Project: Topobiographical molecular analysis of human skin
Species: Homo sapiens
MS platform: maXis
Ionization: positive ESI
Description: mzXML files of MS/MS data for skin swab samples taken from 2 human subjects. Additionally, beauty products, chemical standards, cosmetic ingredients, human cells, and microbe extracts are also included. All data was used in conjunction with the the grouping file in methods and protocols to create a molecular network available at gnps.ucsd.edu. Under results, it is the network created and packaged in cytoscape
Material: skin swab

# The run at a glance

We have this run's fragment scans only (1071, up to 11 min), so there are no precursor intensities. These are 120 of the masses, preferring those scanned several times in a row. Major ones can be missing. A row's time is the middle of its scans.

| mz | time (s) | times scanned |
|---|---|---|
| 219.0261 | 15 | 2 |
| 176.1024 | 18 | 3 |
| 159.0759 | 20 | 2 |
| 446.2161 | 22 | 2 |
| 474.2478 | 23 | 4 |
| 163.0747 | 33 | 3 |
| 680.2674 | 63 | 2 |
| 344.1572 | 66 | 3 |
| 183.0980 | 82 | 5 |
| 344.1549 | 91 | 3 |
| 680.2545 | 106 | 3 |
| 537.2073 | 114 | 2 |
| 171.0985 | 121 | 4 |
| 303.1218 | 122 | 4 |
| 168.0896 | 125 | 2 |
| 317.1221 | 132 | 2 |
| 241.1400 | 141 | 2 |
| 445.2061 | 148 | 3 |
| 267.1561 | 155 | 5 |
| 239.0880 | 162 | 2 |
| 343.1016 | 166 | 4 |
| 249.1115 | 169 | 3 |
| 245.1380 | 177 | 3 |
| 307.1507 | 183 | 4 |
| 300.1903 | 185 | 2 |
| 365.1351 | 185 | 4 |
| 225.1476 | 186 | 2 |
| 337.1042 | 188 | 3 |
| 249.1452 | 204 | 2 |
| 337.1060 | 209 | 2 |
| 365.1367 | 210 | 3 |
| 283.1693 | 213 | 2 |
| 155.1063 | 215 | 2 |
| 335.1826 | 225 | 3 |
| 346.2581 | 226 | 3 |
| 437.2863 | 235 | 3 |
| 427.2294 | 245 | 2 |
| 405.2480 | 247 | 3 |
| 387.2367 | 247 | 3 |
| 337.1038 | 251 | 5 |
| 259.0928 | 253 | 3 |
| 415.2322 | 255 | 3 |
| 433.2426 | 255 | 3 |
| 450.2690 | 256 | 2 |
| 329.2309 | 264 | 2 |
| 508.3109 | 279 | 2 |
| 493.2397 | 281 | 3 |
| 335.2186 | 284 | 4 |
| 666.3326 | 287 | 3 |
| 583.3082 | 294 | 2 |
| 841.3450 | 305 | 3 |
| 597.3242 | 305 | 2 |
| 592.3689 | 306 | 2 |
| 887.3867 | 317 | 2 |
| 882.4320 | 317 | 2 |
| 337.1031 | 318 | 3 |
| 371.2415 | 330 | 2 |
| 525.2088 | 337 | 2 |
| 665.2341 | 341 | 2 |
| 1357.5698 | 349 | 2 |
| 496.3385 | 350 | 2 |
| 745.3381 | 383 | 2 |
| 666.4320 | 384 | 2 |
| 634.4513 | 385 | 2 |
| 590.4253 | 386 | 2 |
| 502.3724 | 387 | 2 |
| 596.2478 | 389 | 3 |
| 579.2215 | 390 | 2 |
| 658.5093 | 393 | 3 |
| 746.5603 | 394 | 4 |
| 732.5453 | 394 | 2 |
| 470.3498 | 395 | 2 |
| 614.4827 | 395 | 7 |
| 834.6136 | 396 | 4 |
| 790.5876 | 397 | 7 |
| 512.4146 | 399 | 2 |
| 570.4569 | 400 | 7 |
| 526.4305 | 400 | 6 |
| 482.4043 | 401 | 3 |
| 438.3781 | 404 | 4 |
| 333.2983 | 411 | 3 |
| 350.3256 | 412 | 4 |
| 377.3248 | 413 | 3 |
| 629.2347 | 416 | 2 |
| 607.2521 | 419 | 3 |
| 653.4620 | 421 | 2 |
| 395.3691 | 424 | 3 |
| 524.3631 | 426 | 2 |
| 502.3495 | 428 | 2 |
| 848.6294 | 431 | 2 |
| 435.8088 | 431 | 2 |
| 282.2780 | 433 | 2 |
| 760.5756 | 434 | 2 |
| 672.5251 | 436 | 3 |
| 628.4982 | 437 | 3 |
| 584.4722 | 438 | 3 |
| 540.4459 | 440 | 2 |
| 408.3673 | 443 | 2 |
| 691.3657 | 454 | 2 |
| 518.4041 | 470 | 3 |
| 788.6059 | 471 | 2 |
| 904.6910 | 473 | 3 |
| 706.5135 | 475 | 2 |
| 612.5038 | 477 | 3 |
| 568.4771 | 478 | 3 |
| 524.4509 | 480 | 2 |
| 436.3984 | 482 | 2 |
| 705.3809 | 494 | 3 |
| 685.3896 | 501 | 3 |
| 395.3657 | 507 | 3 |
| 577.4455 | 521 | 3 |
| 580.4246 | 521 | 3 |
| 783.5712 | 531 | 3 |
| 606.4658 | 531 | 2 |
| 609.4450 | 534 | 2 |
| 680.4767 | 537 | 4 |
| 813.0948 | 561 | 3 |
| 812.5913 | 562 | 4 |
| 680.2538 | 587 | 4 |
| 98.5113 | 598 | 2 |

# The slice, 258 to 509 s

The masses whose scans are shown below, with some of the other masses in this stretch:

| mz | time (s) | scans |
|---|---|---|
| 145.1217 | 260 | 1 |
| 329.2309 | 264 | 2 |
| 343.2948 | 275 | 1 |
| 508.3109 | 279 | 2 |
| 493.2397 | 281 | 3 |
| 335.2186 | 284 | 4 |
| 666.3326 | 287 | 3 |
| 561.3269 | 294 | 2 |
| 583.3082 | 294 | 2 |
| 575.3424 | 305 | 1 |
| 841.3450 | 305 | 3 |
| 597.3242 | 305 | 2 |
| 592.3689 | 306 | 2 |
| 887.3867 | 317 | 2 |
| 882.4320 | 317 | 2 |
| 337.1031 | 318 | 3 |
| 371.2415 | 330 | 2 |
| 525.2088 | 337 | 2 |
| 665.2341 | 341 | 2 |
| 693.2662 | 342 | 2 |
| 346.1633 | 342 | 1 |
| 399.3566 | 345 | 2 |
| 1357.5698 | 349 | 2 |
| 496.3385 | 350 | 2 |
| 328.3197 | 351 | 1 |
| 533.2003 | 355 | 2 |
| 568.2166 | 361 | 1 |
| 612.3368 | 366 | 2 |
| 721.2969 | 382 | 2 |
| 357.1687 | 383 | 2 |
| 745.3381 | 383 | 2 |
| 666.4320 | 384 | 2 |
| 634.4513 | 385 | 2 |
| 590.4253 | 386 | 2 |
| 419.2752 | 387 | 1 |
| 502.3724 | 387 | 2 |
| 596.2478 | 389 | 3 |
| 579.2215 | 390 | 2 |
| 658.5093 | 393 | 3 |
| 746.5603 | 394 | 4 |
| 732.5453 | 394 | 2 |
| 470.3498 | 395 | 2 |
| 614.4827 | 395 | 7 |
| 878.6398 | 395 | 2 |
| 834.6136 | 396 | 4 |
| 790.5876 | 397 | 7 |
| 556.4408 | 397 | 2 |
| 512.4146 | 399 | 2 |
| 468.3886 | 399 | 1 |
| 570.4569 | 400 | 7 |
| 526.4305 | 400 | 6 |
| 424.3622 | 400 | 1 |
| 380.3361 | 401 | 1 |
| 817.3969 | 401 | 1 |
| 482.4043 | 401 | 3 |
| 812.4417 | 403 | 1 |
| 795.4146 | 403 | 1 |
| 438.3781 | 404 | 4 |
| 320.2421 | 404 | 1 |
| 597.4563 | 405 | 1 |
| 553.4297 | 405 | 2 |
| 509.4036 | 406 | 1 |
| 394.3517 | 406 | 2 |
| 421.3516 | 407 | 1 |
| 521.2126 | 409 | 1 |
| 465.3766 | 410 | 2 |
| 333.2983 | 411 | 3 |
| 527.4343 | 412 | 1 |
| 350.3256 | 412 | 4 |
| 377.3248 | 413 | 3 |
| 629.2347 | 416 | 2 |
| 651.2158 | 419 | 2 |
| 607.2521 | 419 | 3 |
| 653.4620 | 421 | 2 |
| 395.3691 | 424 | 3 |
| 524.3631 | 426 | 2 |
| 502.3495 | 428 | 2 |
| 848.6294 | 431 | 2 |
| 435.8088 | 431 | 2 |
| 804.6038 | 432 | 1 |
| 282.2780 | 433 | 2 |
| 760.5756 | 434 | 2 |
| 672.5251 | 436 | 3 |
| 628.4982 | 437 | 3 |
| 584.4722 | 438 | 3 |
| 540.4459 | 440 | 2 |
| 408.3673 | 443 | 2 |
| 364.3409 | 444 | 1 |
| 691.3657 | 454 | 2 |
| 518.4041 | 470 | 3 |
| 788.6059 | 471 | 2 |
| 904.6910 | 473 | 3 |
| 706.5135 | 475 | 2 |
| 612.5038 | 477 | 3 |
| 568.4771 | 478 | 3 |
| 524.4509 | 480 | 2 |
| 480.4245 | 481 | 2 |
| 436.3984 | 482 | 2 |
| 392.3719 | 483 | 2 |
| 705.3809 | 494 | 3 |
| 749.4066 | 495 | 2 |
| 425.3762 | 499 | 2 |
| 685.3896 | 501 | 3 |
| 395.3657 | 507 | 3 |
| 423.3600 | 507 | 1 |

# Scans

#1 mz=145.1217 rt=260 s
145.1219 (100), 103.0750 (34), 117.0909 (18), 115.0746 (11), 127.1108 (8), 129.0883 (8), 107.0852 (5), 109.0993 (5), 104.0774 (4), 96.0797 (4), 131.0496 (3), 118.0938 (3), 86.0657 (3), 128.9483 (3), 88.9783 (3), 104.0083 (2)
Likely formula C8H16O2 ([M+H]+, ion C8H17O2+). Confidence 0.96.
Peak assignments:
- 103.0750: C5H11O2+
- 109.0993: C8H13+
- 115.0746: C6H11O2+
- 117.0909: C6H13O2+
- 127.1108: C8H15O+
- 145.1219: precursor
Candidates for C8H16O2 [M+H]+, with the chance of each:
- Valproic acid, CCCC(CCC)C(=O)O (19%)
- octanoate, CCCCCCCC(=O)O (10%)
- Methyl heptanoate, CCCCCCC(=O)OC (7%)
- 2-Ethylhexanoic acid, CCCCC(CC)C(=O)O (5%)
- 2-Methylheptanoic acid, CCCCCC(C)C(=O)O (5%)
- none of these (54%)

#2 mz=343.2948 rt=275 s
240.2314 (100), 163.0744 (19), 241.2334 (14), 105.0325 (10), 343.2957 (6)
Composition C19H39N2O3+; not identified further. Confidence 1.00.
Peak assignments:
- 105.0325: C7H5O+
- 163.0744: C10H11O2+
- 240.2314: C15H30NO+
- 343.2957: precursor

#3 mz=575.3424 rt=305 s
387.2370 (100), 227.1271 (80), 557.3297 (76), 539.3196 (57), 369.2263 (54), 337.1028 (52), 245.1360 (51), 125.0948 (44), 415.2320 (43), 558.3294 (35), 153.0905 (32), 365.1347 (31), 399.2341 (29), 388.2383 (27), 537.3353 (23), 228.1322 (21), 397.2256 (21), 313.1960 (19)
Likely formula C29H50O11 ([M+H]+, ion C29H51O11+). Confidence 0.92.
Peak assignments:
- 125.0948: C8H13O+
- 153.0905: C9H13O2+
- 227.1271: C12H19O4+
- 245.1360: C12H21O5+
- 369.2263: C20H33O6+
- 387.2370: C20H35O7+
- 399.2341: C21H35O7+
- 415.2320: C21H35O8+
- 539.3196: C29H47O9+
- 557.3297: C29H49O10+

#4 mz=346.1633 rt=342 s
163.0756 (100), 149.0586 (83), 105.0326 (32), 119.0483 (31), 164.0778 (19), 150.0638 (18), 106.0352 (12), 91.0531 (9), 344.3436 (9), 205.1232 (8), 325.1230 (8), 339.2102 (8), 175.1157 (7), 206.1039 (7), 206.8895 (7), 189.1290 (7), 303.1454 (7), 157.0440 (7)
Likely formula C19H20O5 ([M+NH4]+, ion C19H24NO5+). Confidence 0.93.
Peak assignments:
- 91.0531: C7H7+
- 105.0326: C7H5O+
- 119.0483: C8H7O+
- 149.0586: C9H9O2+
- 163.0756: C10H11O2+
- 205.1232: C13H17O2+
Candidates for C19H20O5 [M+NH4]+, with the chance of each:
- 2-(2-benzoyloxyethoxy)ethyl 4-methylbenzoate, Cc1ccc(C(=O)OCCOCCOC(=O)c2ccccc2)cc1 (40%)
- none of these (60%)

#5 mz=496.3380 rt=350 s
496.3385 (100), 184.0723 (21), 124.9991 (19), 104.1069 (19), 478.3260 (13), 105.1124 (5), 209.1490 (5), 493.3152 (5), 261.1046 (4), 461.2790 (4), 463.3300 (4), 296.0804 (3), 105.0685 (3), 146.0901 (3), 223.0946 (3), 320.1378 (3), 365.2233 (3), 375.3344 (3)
Composition C24H51NO7P+; not identified further. Confidence 0.98. Likely class: Glycerophospholipids.
Peak assignments:
- 104.1069: C5H14NO+
- 105.0685: C8H9+
- 124.9991: C2H6O4P+
- 184.0723: C5H15NO4P+
- 223.0946: C12H15O4+
- 365.2233: C21H34O3P+
- 478.3260: C24H49NO6P+
- 496.3385: precursor

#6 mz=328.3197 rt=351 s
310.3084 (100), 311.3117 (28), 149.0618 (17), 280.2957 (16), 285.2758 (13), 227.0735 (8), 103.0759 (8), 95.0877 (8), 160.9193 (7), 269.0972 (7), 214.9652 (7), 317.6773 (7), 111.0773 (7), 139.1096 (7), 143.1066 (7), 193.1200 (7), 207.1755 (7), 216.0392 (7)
Composition C20H42NO2+; not identified further. Confidence 0.96.
Peak assignments:
- 103.0759: C5H11O2+
- 139.1096: C9H15O+
- 143.1066: C8H15O2+
- 280.2957: C19H38N+
- 285.2758: C18H37O2+
- 310.3084: C20H40NO+

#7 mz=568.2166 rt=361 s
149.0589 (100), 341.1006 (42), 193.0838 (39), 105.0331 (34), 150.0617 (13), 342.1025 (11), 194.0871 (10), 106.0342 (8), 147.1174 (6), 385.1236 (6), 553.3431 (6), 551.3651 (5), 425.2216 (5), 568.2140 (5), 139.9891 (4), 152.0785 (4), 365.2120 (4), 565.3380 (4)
Likely formula C30H30O10 ([M+NH4]+, ion C30H34NO10+). Confidence 0.93.
Peak assignments:
- 105.0331: C7H5O+
- 147.1174: C11H15+
- 149.0589: C9H9O2+
- 193.0838: C11H13O3+
- 341.1006: C19H17O6+
- 385.1236: C21H21O7+
- 568.2140: precursor
Candidates for C30H30O10 [M+NH4]+, with the chance of each:
- O=C(OCCOCCOC(=O)c1ccc(C(=O)OCCOCCOC(=O)c2ccccc2)cc1)c1ccccc1 (in silico) (13%)
- O=C(OCCOCCOC(=O)c1ccccc1C(=O)OCCOCCOC(=O)c1ccccc1)c1ccccc1 (in silico) (7%)
- none of these (80%)

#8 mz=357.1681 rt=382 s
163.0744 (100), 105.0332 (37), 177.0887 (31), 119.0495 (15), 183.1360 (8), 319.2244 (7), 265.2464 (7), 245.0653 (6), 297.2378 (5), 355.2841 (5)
Likely formula C21H24O5 ([M+H]+, ion C21H25O5+). Confidence 0.93.
Peak assignments:
- 105.0332: C7H5O+
- 119.0495: C8H7O+
- 163.0744: C10H11O2+
- 177.0887: C11H13O2+
- 183.1360: C11H19O2+

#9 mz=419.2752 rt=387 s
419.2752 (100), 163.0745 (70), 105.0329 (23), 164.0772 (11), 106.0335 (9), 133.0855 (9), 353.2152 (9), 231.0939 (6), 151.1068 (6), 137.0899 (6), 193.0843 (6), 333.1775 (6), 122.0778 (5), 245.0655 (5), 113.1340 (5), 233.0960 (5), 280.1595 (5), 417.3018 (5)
Likely formula C23H40O5 ([M+Na]+, ion C23H40NaO5+). Another ion of the same compound would help confirm this. Confidence 0.90.
Peak assignments:
- 105.0329: C7H5O+
- 151.1068: C8H16NaO+
- 163.0745: C10H11O2+
- 419.2752: precursor

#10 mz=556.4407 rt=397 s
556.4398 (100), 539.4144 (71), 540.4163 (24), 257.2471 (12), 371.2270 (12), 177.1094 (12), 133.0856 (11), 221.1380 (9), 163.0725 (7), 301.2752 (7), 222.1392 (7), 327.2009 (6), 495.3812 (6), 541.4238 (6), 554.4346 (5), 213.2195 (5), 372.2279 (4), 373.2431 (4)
Likely formula C28H58O9 ([M+NH4]+, ion C28H62NO9+). Confidence 0.96.
Peak assignments:
- 133.0856: C6H13O3+
- 163.0725: C10H11O2+
- 177.1094: C8H17O4+
- 213.2195: C14H29O+
- 221.1380: C10H21O5+
- 257.2471: C16H33O2+
- 327.2009: C14H31O8+
- 371.2270: C16H35O9+
- 495.3812: C26H55O8+
- 539.4144: C28H59O9+
Candidates for C28H58O9 [M+NH4]+, with the chance of each:
- Octaethylene glycol monododecyl ether, CCCCCCCCCCCCOCCOCCOCCOCCOCCOCCOCCOCCO (46%)
- none of these (54%)

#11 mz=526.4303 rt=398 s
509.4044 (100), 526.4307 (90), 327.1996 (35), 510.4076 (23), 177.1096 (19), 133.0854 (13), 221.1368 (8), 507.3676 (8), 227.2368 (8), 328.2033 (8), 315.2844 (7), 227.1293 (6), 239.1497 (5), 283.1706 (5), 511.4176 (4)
Likely formula C27H56O8 ([M+NH4]+, ion C27H60NO8+). Confidence 0.94.
Peak assignments:
- 227.2368: C15H31O+
- 327.1996: C14H31O8+
- 509.4044: C27H57O8+
- 526.4307: precursor
Candidates for C27H56O8 [M+NH4]+, with the chance of each:
- CC(C)CCCCCCCCCCOCCOCCOCCOCCOCCOCCOCCO (16%)
- CCCCCCCCCCCCCOCCOCCOCCOCCOCCOCCOCCO (13%)
- none of these (71%)

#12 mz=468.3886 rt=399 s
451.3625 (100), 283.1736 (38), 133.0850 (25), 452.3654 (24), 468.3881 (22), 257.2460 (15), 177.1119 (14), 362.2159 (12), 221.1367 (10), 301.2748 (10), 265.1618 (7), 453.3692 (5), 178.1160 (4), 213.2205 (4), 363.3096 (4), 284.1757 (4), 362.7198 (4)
[M+NH4]+ of C24H50O7; a weak lead is Hexaethylene glycol monododecyl ether, CCCCCCCCCCCCOCCOCCOCCOCCOCCOCCO or something close to it. Confidence 0.67.
Peak assignments:
- 213.2205: C14H29O+
- 257.2460: C16H33O2+
- 283.1736: C12H27O7+
- 363.3096: C20H43O5+
- 451.3625: C24H51O7+
- 468.3881: precursor

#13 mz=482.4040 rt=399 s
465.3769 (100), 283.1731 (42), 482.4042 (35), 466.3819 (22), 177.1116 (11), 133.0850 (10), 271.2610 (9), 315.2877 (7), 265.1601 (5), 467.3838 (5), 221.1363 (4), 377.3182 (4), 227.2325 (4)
Likely formula C25H52O7 ([M+NH4]+, ion C25H56NO7+). Confidence 0.86. Likely class: Organooxygen compounds.
Peak assignments:
- 283.1731: C12H27O7+
- 465.3769: C25H53O7+
- 482.4042: precursor
Candidates for C25H52O7 [M+NH4]+, with the chance of each:
- CCCCCCCCCCCCCOCCOCCOCCOCCOCCOCCO (33%)
- CC(C)CCCCCCCCCCOCCOCCOCCOCCOCCOCCO (15%)
- none of these (52%)

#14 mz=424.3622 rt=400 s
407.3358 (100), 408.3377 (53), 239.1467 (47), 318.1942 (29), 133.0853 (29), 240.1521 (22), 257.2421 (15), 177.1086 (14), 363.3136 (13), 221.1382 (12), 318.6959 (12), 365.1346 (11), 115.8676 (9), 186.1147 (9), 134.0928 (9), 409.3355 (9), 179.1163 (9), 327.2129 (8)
[M+NH4]+ of C22H46O6; probably Laureth-5, CCCCCCCCCCCCOCCOCCOCCOCCOCCO or a near isomer. Confidence 0.82.
Peak assignments:
- 239.1467: C10H23O6+
- 407.3358: C22H47O6+

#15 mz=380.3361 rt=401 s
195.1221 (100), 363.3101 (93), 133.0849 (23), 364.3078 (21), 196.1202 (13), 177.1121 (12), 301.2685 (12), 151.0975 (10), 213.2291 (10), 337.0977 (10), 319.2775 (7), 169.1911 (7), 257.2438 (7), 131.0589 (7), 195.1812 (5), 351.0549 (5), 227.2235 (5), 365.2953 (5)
Tentative composition C20H46NO5+. Confidence 0.89.
Peak assignments:
- 195.1221: C8H19O5+
- 301.2685: C18H37O3+
- 363.3101: C20H43O5+
- 364.3078: C19H42NO5+

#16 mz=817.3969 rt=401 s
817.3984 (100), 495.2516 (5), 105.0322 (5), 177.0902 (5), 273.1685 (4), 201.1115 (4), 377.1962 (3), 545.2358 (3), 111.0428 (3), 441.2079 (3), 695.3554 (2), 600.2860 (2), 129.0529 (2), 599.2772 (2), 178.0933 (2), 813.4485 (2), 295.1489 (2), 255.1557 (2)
Likely formula C41H62O15 ([M+Na]+, ion C41H62NaO15+). Another ion of the same compound would help confirm this. Confidence 0.73.
Peak assignments:
- 177.0902: C11H13O2+
- 201.1115: C10H17O4+
- 377.1962: C21H29O6+
- 817.3984: precursor

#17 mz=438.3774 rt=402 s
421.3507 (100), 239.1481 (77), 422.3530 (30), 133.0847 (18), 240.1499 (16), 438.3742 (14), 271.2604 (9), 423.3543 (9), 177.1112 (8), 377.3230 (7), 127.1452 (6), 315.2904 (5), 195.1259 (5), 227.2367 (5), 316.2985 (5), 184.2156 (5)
Likely formula C23H48O6 ([M+NH4]+, ion C23H52NO6+). Confidence 0.93.
Peak assignments:
- 227.2367: C15H31O+
- 239.1481: C10H23O6+
- 377.3230: C21H45O5+
- 421.3507: C23H49O6+
- 438.3742: precursor
Candidates for C23H48O6 [M+NH4]+, with the chance of each:
- 2-[2-[2-[2-(2-tridecoxyethoxy)ethoxy]ethoxy]ethoxy]ethanol, CCCCCCCCCCCCCOCCOCCOCCOCCOCCO (37%)
- CCCCCCCCCCC(C)COCCOCCOCCOCCOCCO (in silico) (3%)
- none of these (60%)

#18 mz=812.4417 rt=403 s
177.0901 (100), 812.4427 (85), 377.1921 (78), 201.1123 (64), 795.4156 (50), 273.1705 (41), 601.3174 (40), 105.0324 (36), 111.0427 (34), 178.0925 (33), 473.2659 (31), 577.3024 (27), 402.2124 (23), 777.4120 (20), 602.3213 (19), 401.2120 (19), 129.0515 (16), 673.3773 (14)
Comes out with scan 16, and together they fit one molecule, C41H62O15, as [M+Na]+ there and [M+NH4]+ here. So this ion is probably C41H66NO15+.
Peak assignments:
- 105.0324: C7H5O+
- 111.0427: C6H7O2+
- 177.0901: C11H13O2+
- 201.1123: C10H17O4+
- 402.2124: C19H32NO8+
- 601.3174: C30H49O12+
- 673.3773: C34H57O13+
- 795.4156: C41H63O15+
- 812.4427: precursor

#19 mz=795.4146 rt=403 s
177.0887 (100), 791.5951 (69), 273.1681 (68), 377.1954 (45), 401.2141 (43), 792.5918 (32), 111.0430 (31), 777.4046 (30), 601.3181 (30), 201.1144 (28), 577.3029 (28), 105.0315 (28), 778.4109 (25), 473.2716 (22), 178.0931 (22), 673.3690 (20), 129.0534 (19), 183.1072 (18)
Elutes with scan 16, and the two masses fit one molecule, C41H62O15, as [M+Na]+ there and [M+H]+ here. The ion is then C41H63O15+.
Peak assignments:
- 105.0315: C7H5O+
- 111.0430: C6H7O2+
- 129.0534: C6H9O3+
- 177.0887: C11H13O2+
- 273.1681: C14H25O5+
- 377.1954: C21H29O6+
- 401.2141: C20H33O8+
- 473.2716: C24H41O9+
- 601.3181: C30H49O12+
- 673.3690: C34H57O13+
- 777.4046: C41H61O14+

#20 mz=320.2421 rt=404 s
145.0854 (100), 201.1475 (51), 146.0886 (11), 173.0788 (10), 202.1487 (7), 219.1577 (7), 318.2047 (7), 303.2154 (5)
Likely formula C16H30O5 ([M+NH4]+, ion C16H34NO5+). Confidence 0.95.
Peak assignments:
- 145.0854: C7H13O3+
- 173.0788: C8H13O4+
- 201.1475: C11H21O3+
- 219.1577: C11H23O4+
- 303.2154: C16H31O5+

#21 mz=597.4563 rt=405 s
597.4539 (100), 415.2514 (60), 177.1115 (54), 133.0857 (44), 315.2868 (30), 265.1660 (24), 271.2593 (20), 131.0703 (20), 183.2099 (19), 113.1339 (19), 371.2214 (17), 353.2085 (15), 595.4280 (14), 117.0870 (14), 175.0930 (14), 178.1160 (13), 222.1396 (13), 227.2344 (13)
Tentative composition C31H65O10+. Confidence 0.61.
Peak assignments:
- 131.0703: C6H11O3+
- 133.0857: C6H13O3+
- 177.1115: C8H17O4+
- 183.2099: C13H27+
- 227.2344: C15H31O+
- 265.1660: C12H25O6+
- 271.2593: C17H35O2+
- 315.2868: C19H39O3+
- 371.2214: C16H35O9+
- 415.2514: C18H39O10+
- 597.4539: precursor
Candidates for C31H64O10 [M+H]+, with the chance of each:
- CCCCCCCCCCCCCOCCOCCOCCOCCOCCOCCOCCOCCOCCO (14%)
- CCCCCCCC(CCCCC)OCCOCCOCCOCCOCCOCCOCCOCCOCCO (3%)
- none of these (83%)

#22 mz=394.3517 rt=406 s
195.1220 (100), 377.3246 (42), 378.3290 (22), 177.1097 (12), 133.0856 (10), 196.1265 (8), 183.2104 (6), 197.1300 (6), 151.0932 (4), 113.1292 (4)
Likely formula C21H44O5 ([M+NH4]+, ion C21H48NO5+). Confidence 0.89.
Peak assignments:
- 183.2104: C13H27+
- 195.1220: C8H19O5+
- 377.3246: C21H45O5+
Candidates for C21H44O5 [M+NH4]+, with the chance of each:
- 2-[2-[2-(2-tridecoxyethoxy)ethoxy]ethoxy]ethanol, CCCCCCCCCCCCCOCCOCCOCCOCCO (25%)
- 2-[2-[2-[2-(11-methyldodecoxy)ethoxy]ethoxy]ethoxy]ethanol, CC(C)CCCCCCCCCCOCCOCCOCCOCCO (3%)
- none of these (72%)

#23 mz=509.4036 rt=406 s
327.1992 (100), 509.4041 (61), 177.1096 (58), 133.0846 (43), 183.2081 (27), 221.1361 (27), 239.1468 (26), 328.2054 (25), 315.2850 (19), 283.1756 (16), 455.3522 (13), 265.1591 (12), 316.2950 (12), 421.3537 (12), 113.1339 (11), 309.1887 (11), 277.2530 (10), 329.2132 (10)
Likely formula C27H56O8 ([M+H]+, ion C27H57O8+). A better scan would help confirm this. Confidence 0.82.
Peak assignments:
- 183.2081: C13H27+
- 239.1468: C10H23O6+
- 277.2530: C19H33O+
- 283.1756: C12H27O7+
- 309.1887: C14H29O7+
- 315.2850: C19H39O3+
- 327.1992: C14H31O8+
- 421.3537: C23H49O6+
- 509.4041: precursor
Candidates for C27H56O8 [M+H]+, with the chance of each:
- CCCCCCCCCCCCCOCCOCCOCCOCCOCCOCCOCCO (22%)
- CC(C)CCCCCCCCCCOCCOCCOCCOCCOCCOCCOCCO (9%)
- none of these (69%)

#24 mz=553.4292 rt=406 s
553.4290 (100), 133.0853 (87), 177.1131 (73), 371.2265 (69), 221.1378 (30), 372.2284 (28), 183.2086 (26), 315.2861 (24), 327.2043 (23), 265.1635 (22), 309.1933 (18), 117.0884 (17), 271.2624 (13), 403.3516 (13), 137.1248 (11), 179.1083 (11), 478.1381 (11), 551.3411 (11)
Tentative composition C29H61O9+. A better scan would help confirm this. Confidence 0.76.
Peak assignments:
- 133.0853: C6H13O3+
- 177.1131: C8H17O4+
- 183.2086: C13H27+
- 221.1378: C10H21O5+
- 265.1635: C12H25O6+
- 271.2624: C17H35O2+
- 315.2861: C19H39O3+
- 371.2265: C16H35O9+
- 403.3516: C27H47O2+
- 553.4290: precursor

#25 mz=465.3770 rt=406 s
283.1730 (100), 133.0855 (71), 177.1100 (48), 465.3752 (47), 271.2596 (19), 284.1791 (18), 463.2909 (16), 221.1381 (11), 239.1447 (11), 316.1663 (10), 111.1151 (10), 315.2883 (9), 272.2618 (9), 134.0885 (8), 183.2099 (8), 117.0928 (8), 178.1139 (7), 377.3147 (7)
Likely formula C25H52O7 ([M+H]+, ion C25H53O7+). Confidence 0.93.
Peak assignments:
- 111.1151: C8H15+
- 183.2099: C13H27+
- 239.1447: C10H23O6+
- 271.2596: C17H35O2+
- 283.1730: C12H27O7+
- 315.2883: C19H39O3+
- 465.3752: precursor
Candidates for C25H52O7 [M+H]+, with the chance of each:
- CCCCCCCCCCCCCOCCOCCOCCOCCOCCOCCO (21%)
- CC(C)CCCCCCCCCCOCCOCCOCCOCCOCCOCCO (12%)
- none of these (67%)

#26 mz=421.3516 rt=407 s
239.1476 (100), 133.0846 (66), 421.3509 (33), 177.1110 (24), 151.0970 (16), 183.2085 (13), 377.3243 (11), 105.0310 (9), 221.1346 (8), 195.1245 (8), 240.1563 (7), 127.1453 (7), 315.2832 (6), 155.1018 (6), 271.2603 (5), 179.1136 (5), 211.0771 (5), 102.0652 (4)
Appears at about the same time as scan 17, and the two masses fit one molecule, C23H48O6, as [M+NH4]+ there and [M+H]+ here. The ion is then C23H49O6+.
Peak assignments:
- 105.0310: C7H5O+
- 151.0970: C6H15O4+
- 183.2085: C13H27+
- 221.1346: C10H21O5+
- 239.1476: C10H23O6+
- 271.2603: C17H35O2+
- 377.3243: C21H45O5+
- 421.3509: precursor
Candidates for C23H48O6 [M+H]+, with the chance of each:
- 2-[2-[2-[2-(2-tridecoxyethoxy)ethoxy]ethoxy]ethoxy]ethanol, CCCCCCCCCCCCCOCCOCCOCCOCCOCCO (46%)
- CC(C)CC(C)CC(C)CC(C)COCCOCCOCCOCCOCCO (4%)
- CC(C)CC(C)CCCC(C)CCOCCOCCOCCOCCOCCO (3%)
- none of these (47%)

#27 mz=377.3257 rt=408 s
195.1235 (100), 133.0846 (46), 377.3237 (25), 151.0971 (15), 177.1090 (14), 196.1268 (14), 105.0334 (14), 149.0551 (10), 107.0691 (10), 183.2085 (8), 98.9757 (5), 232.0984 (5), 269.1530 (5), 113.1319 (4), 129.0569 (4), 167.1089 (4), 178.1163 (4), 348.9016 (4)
[M+H]+ of C21H44O5; a weak lead is 2-[2-[2-(2-tridecoxyethoxy)ethoxy]ethoxy]ethanol, CCCCCCCCCCCCCOCCOCCOCCOCCO or something close to it. Confidence 0.53.
Peak assignments:
- 107.0691: C4H11O3+
- 113.1319: C8H17+
- 151.0971: C6H15O4+
- 183.2085: C13H27+
- 195.1235: C8H19O5+
- 377.3237: precursor

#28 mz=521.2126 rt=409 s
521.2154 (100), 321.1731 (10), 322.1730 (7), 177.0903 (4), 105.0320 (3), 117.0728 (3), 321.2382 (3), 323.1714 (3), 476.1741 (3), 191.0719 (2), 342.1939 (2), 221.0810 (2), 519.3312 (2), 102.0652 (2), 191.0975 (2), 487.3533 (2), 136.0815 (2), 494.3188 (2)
Tentative composition C28H34NaO8+. Another ion of the same compound would help confirm this.

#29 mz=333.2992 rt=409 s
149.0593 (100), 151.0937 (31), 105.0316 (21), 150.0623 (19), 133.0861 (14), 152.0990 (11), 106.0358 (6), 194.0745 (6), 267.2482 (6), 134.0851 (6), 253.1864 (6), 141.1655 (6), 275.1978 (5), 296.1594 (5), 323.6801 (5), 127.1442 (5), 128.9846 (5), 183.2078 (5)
Composition C19H41O4+; not identified further. A better scan would help confirm this.

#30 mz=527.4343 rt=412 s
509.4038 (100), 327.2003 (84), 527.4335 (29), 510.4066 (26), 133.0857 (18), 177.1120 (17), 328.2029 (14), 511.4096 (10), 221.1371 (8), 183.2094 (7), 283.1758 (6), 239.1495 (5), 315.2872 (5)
Tentative composition C27H60NO8+. The selected precursor is its M+1 isotope peak. Confidence 0.62.

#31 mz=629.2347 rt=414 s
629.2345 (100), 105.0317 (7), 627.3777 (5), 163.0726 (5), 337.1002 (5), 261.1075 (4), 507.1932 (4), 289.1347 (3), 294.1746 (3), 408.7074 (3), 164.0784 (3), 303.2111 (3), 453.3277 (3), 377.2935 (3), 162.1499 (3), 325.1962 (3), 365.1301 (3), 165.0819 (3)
Composition C36H37O10+; not identified further. Another ion of the same compound would help confirm this.

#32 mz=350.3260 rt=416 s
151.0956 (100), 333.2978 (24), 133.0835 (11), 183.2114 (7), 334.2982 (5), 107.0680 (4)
Likely formula C19H40O4 ([M+NH4]+, ion C19H44NO4+). Confidence 0.95.
Peak assignments:
- 107.0680: C4H11O3+
- 151.0956: C6H15O4+
- 183.2114: C13H27+
- 333.2978: C19H41O4+
Candidates for C19H40O4 [M+NH4]+, with the chance of each:
- 2-[2-(2-tridecoxyethoxy)ethoxy]ethanol, CCCCCCCCCCCCCOCCOCCOCCO (10%)
- 2-[2-[2-(11-methyldodecoxy)ethoxy]ethoxy]ethanol, CC(C)CCCCCCCCCCOCCOCCOCCO (4%)
- none of these (86%)

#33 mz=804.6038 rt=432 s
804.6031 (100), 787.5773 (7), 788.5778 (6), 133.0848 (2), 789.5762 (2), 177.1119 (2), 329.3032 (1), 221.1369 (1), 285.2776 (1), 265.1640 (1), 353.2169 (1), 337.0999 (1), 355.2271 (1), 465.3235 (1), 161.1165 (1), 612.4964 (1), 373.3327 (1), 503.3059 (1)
Composition C40H86NO14+; not identified further. Confidence 0.95.
Peak assignments:
- 133.0848: C6H13O3+
- 161.1165: C8H17O3+
- 177.1119: C8H17O4+
- 221.1369: C10H21O5+
- 265.1640: C12H25O6+
- 285.2776: C18H37O2+
- 329.3032: C20H41O3+
- 353.2169: C16H33O8+
- 503.3059: C22H47O12+
- 787.5773: C40H83O14+
- 788.5778: C39H82NO14+
- 804.6031: precursor

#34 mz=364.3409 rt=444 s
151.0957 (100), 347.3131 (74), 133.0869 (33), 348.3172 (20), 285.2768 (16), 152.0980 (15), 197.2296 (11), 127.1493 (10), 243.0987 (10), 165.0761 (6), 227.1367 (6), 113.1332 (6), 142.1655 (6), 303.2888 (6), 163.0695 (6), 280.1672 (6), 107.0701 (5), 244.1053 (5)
Likely formula C20H42O4 ([M+NH4]+, ion C20H46NO4+). Confidence 0.93. Likely class: Organooxygen compounds.
Peak assignments:
- 107.0701: C4H11O3+
- 113.1332: C8H17+
- 127.1493: C9H19+
- 151.0957: C6H15O4+
- 285.2768: C18H37O2+
- 303.2888: C18H39O3+
- 347.3131: C20H43O4+
Candidates for C20H42O4 [M+NH4]+, with the chance of each:
- 2-[2-(2-tetradecoxyethoxy)ethoxy]ethanol, CCCCCCCCCCCCCCOCCOCCOCCO (47%)
- none of these (53%)

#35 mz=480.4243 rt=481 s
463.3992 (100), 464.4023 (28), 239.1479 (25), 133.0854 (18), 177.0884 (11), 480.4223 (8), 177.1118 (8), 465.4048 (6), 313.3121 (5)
Likely formula C26H54O6 ([M+NH4]+, ion C26H58NO6+). Confidence 0.96.
Peak assignments:
- 239.1479: C10H23O6+
- 463.3992: C26H55O6+
- 480.4223: precursor
Candidates for C26H54O6 [M+NH4]+, with the chance of each:
- 2-[2-[2-[2-(2-hexadecoxyethoxy)ethoxy]ethoxy]ethoxy]ethanol, CCCCCCCCCCCCCCCCOCCOCCOCCOCCOCCO (46%)
- none of these (54%)

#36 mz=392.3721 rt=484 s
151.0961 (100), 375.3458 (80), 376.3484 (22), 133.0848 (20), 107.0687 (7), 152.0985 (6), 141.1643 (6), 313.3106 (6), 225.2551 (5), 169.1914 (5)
Likely formula C22H46O4 ([M+NH4]+, ion C22H50NO4+). Confidence 0.96.
Peak assignments:
- 107.0687: C4H11O3+
- 141.1643: C10H21+
- 151.0961: C6H15O4+
- 313.3106: C20H41O2+
- 375.3458: C22H47O4+
Candidates for C22H46O4 [M+NH4]+, with the chance of each:
- 2-[2-(2-hexadecoxyethoxy)ethoxy]ethanol, CCCCCCCCCCCCCCCCOCCOCCOCCO (29%)
- 2-[2-[2-(2-hexyldecoxy)ethoxy]ethoxy]ethanol, CCCCCCCCC(CCCCCC)COCCOCCOCCO (12%)
- none of these (59%)

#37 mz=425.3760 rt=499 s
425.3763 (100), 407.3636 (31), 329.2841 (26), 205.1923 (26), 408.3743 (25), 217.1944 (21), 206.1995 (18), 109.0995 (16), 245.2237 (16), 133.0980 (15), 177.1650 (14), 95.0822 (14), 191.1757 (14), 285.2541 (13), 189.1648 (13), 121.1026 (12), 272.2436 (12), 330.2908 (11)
Composition C30H49O+; not identified further. Confidence 0.98.
Peak assignments:
- 109.0995: C8H13+
- 189.1648: C14H21+
- 205.1923: C15H25+
- 217.1944: C16H25+
- 245.2237: C18H29+
- 285.2541: C21H33+
- 329.2841: C23H37O+
- 407.3636: C30H47+
- 425.3763: precursor
Candidates for C30H52O3 [M+H-2H2O]+, with the chance of each:
- Protopanaxadiol, CC(C)=CCCC(C)(O)C1CCC2(C)C1C(O)CC1C3(C)CCC(O)C(C)(C)C3CCC12C (26%)
- none of these (74%)

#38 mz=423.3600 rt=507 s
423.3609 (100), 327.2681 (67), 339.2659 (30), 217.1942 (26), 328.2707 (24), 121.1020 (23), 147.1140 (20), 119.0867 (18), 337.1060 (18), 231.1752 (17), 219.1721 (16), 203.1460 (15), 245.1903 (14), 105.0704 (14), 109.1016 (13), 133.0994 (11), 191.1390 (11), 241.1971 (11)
Composition C30H47O+; not identified further. Confidence 0.97.
Peak assignments:
- 105.0704: C8H9+
- 109.1016: C8H13+
- 119.0867: C9H11+
- 121.1020: C9H13+
- 133.0994: C10H13+
- 217.1942: C16H25+
- 219.1721: C15H23O+
- 231.1752: C16H23O+
- 245.1903: C17H25O+
- 327.2681: C23H35O+
- 339.2659: C24H35O+
- 423.3609: precursor

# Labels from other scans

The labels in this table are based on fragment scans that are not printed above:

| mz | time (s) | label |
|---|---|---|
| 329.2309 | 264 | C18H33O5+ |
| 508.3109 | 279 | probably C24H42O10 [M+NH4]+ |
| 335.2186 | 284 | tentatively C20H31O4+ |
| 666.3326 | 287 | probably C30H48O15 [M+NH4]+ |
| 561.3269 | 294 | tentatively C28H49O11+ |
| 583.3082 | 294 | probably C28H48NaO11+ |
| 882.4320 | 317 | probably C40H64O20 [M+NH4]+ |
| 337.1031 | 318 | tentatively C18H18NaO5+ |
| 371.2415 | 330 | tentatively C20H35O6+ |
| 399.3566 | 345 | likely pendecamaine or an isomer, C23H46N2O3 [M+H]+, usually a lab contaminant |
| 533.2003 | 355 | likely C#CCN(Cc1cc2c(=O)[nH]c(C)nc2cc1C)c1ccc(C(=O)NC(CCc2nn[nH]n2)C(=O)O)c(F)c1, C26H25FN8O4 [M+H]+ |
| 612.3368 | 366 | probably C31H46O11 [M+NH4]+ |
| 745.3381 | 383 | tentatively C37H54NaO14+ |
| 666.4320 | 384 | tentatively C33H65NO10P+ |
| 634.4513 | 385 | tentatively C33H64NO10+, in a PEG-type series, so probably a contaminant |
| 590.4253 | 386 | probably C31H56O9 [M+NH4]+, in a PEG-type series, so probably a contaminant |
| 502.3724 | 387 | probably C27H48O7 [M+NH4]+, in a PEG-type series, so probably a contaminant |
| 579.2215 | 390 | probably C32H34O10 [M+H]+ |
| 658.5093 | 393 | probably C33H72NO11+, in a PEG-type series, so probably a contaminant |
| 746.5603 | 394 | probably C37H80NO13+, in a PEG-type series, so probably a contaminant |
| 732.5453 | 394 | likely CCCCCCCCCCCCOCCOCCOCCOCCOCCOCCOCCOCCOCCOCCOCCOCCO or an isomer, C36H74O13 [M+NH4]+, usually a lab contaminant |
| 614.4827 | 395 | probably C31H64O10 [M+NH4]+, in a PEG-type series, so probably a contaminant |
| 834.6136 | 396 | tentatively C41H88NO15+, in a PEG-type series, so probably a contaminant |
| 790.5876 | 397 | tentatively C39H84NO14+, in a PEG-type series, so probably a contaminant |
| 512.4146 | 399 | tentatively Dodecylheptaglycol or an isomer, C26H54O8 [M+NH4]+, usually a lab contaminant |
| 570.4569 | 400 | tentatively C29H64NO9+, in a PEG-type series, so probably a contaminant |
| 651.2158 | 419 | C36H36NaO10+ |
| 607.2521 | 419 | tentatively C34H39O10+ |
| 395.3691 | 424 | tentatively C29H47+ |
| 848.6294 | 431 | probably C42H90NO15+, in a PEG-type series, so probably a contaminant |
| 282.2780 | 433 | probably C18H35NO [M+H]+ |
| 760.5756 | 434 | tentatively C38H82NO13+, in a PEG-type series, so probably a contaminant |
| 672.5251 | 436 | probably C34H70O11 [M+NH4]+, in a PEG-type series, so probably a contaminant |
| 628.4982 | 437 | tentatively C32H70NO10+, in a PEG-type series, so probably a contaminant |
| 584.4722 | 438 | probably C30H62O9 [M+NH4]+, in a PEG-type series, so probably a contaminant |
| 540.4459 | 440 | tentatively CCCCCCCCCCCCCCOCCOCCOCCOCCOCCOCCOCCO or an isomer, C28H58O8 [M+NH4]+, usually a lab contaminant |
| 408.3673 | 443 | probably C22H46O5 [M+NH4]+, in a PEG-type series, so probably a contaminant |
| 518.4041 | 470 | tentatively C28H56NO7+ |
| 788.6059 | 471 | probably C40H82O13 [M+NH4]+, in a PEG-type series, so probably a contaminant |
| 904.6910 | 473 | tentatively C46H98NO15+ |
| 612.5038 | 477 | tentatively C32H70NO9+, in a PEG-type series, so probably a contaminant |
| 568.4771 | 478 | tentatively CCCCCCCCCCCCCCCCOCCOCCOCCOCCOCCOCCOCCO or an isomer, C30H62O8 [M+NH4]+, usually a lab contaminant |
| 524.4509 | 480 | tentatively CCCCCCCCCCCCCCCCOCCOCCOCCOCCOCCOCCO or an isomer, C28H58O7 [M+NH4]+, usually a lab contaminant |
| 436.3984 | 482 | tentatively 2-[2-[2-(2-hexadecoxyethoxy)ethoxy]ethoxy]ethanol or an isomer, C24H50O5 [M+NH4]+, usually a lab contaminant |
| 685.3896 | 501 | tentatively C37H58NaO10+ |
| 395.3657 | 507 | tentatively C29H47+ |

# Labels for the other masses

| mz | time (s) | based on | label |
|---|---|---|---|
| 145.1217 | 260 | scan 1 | probably C8H16O2 [M+H]+ |
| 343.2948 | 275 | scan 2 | C19H39N2O3+ |
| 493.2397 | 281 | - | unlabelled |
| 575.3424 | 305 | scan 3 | probably C29H50O11 [M+H]+ |
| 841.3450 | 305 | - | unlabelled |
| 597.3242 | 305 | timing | probably [M+Na]+ of the molecule that gives 575.3424 (C29H50O11) |
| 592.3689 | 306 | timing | probably [M+NH4]+ of the molecule that gives 575.3424 (C29H50O11) |
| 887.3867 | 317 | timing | probably [M+Na]+ of the molecule that gives 882.4320 (C40H64O20) |
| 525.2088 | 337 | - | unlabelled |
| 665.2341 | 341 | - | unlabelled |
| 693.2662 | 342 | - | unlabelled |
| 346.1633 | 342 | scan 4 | probably C19H20O5 [M+NH4]+ |
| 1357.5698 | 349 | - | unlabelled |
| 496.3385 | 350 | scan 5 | C24H51NO7P+ |
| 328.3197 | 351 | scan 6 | C20H42NO2+ |
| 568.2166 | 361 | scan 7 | probably C30H30O10 [M+NH4]+ |
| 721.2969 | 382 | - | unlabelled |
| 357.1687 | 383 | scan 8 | probably C21H24O5 [M+H]+ |
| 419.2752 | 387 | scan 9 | probably C23H40O5 [M+Na]+ |
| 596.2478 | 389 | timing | probably [M+NH4]+ of the molecule that gives 579.2215 (C32H34O10) |
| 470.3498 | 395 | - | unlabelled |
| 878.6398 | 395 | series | likely a PEG-type polymer or detergent, one of a series with steps of C2H4O |
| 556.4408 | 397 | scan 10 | probably C28H58O9 [M+NH4]+, in a PEG-type series, so probably a contaminant |
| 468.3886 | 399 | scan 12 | tentatively Hexaethylene glycol monododecyl ether or an isomer, C24H50O7 [M+NH4]+, usually a lab contaminant |
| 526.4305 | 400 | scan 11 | probably C27H56O8 [M+NH4]+, in a PEG-type series, so probably a contaminant |
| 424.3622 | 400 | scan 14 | likely Laureth-5 or an isomer, C22H46O6 [M+NH4]+, usually a lab contaminant |
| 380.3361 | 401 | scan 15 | tentatively C20H46NO5+, in a PEG-type series, so probably a contaminant |
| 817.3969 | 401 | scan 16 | probably C41H62O15 [M+Na]+ |
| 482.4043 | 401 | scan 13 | probably C25H52O7 [M+NH4]+, in a PEG-type series, so probably a contaminant |
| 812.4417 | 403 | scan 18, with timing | probably [M+NH4]+ of the molecule that gives 817.3969 (C41H62O15) |
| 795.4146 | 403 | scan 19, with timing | probably [M+H]+ of the molecule that gives 817.3969 (C41H62O15) |
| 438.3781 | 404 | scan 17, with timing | probably [M+NH4]+ of the molecule that gives 421.3516 (C23H48O6), in a PEG-type series, so probably a contaminant |
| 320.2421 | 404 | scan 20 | probably C16H30O5 [M+NH4]+ |
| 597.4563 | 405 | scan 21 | tentatively C31H65O10+, in a PEG-type series, so probably a contaminant |
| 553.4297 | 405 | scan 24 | tentatively C29H61O9+, in a PEG-type series, so probably a contaminant |
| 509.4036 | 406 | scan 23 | probably C27H56O8 [M+H]+, in a PEG-type series, so probably a contaminant |
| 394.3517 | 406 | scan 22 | probably C21H44O5 [M+NH4]+, in a PEG-type series, so probably a contaminant |
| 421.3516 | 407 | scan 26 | probably C23H48O6 [M+H]+, in a PEG-type series, so probably a contaminant |
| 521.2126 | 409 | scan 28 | tentatively C28H34NaO8+ |
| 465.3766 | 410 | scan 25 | probably C25H52O7 [M+H]+, in a PEG-type series, so probably a contaminant |
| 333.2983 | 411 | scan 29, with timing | probably [M+H]+ of the molecule that gives 350.3256 (C19H40O4), in a PEG-type series, so probably a contaminant |
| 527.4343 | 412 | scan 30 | perhaps an isotope peak of C27H60NO8+ |
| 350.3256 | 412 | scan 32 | probably C19H40O4 [M+NH4]+, in a PEG-type series, so probably a contaminant |
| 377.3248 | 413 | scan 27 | tentatively 2-[2-[2-(2-tridecoxyethoxy)ethoxy]ethoxy]ethanol or an isomer, C21H44O5 [M+H]+, usually a lab contaminant |
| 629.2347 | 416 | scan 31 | probably C36H37O10+ |
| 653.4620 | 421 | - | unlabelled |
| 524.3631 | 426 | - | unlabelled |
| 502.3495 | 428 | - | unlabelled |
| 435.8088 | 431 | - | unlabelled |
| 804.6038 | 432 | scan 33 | C40H86NO14+, in a PEG-type series, so probably a contaminant |
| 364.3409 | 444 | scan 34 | probably C20H42O4 [M+NH4]+, in a PEG-type series, so probably a contaminant |
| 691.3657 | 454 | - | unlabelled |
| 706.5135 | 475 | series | likely a PEG-type polymer or detergent, one of a series with steps of C2H4O |
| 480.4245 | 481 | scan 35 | probably C26H54O6 [M+NH4]+, in a PEG-type series, so probably a contaminant |
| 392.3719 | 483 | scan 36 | probably C22H46O4 [M+NH4]+, in a PEG-type series, so probably a contaminant |
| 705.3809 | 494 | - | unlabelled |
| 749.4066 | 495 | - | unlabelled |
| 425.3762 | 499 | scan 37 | C30H49O+ |
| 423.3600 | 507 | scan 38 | C30H47O+ |

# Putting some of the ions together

- At 305 s, 3 masses probably come from one molecule, C29H50O11: 575.3424 [M+H]+, 597.3242 [M+Na]+ and 592.3689 [M+NH4]+.
- At 317 s, 2 masses probably come from one molecule, C40H64O20: 882.4320 [M+NH4]+ and 887.3867 [M+Na]+.
- At 390 s, 2 masses probably come from one molecule, C32H34O10: 579.2215 [M+H]+ and 596.2478 [M+NH4]+.
- At 401 s, 3 masses probably come from one molecule, C41H62O15: 817.3969 [M+Na]+, 795.4146 [M+H]+ and 812.4417 [M+NH4]+.
- At 407 s, 2 masses probably come from one molecule, C23H48O6, in a PEG-type series, so probably a contaminant: 421.3516 [M+H]+ and 438.3781 [M+NH4]+.
- At 412 s, 2 masses probably come from one molecule, C19H40O4, in a PEG-type series, so probably a contaminant: 350.3256 [M+NH4]+ and 333.2983 [M+H]+.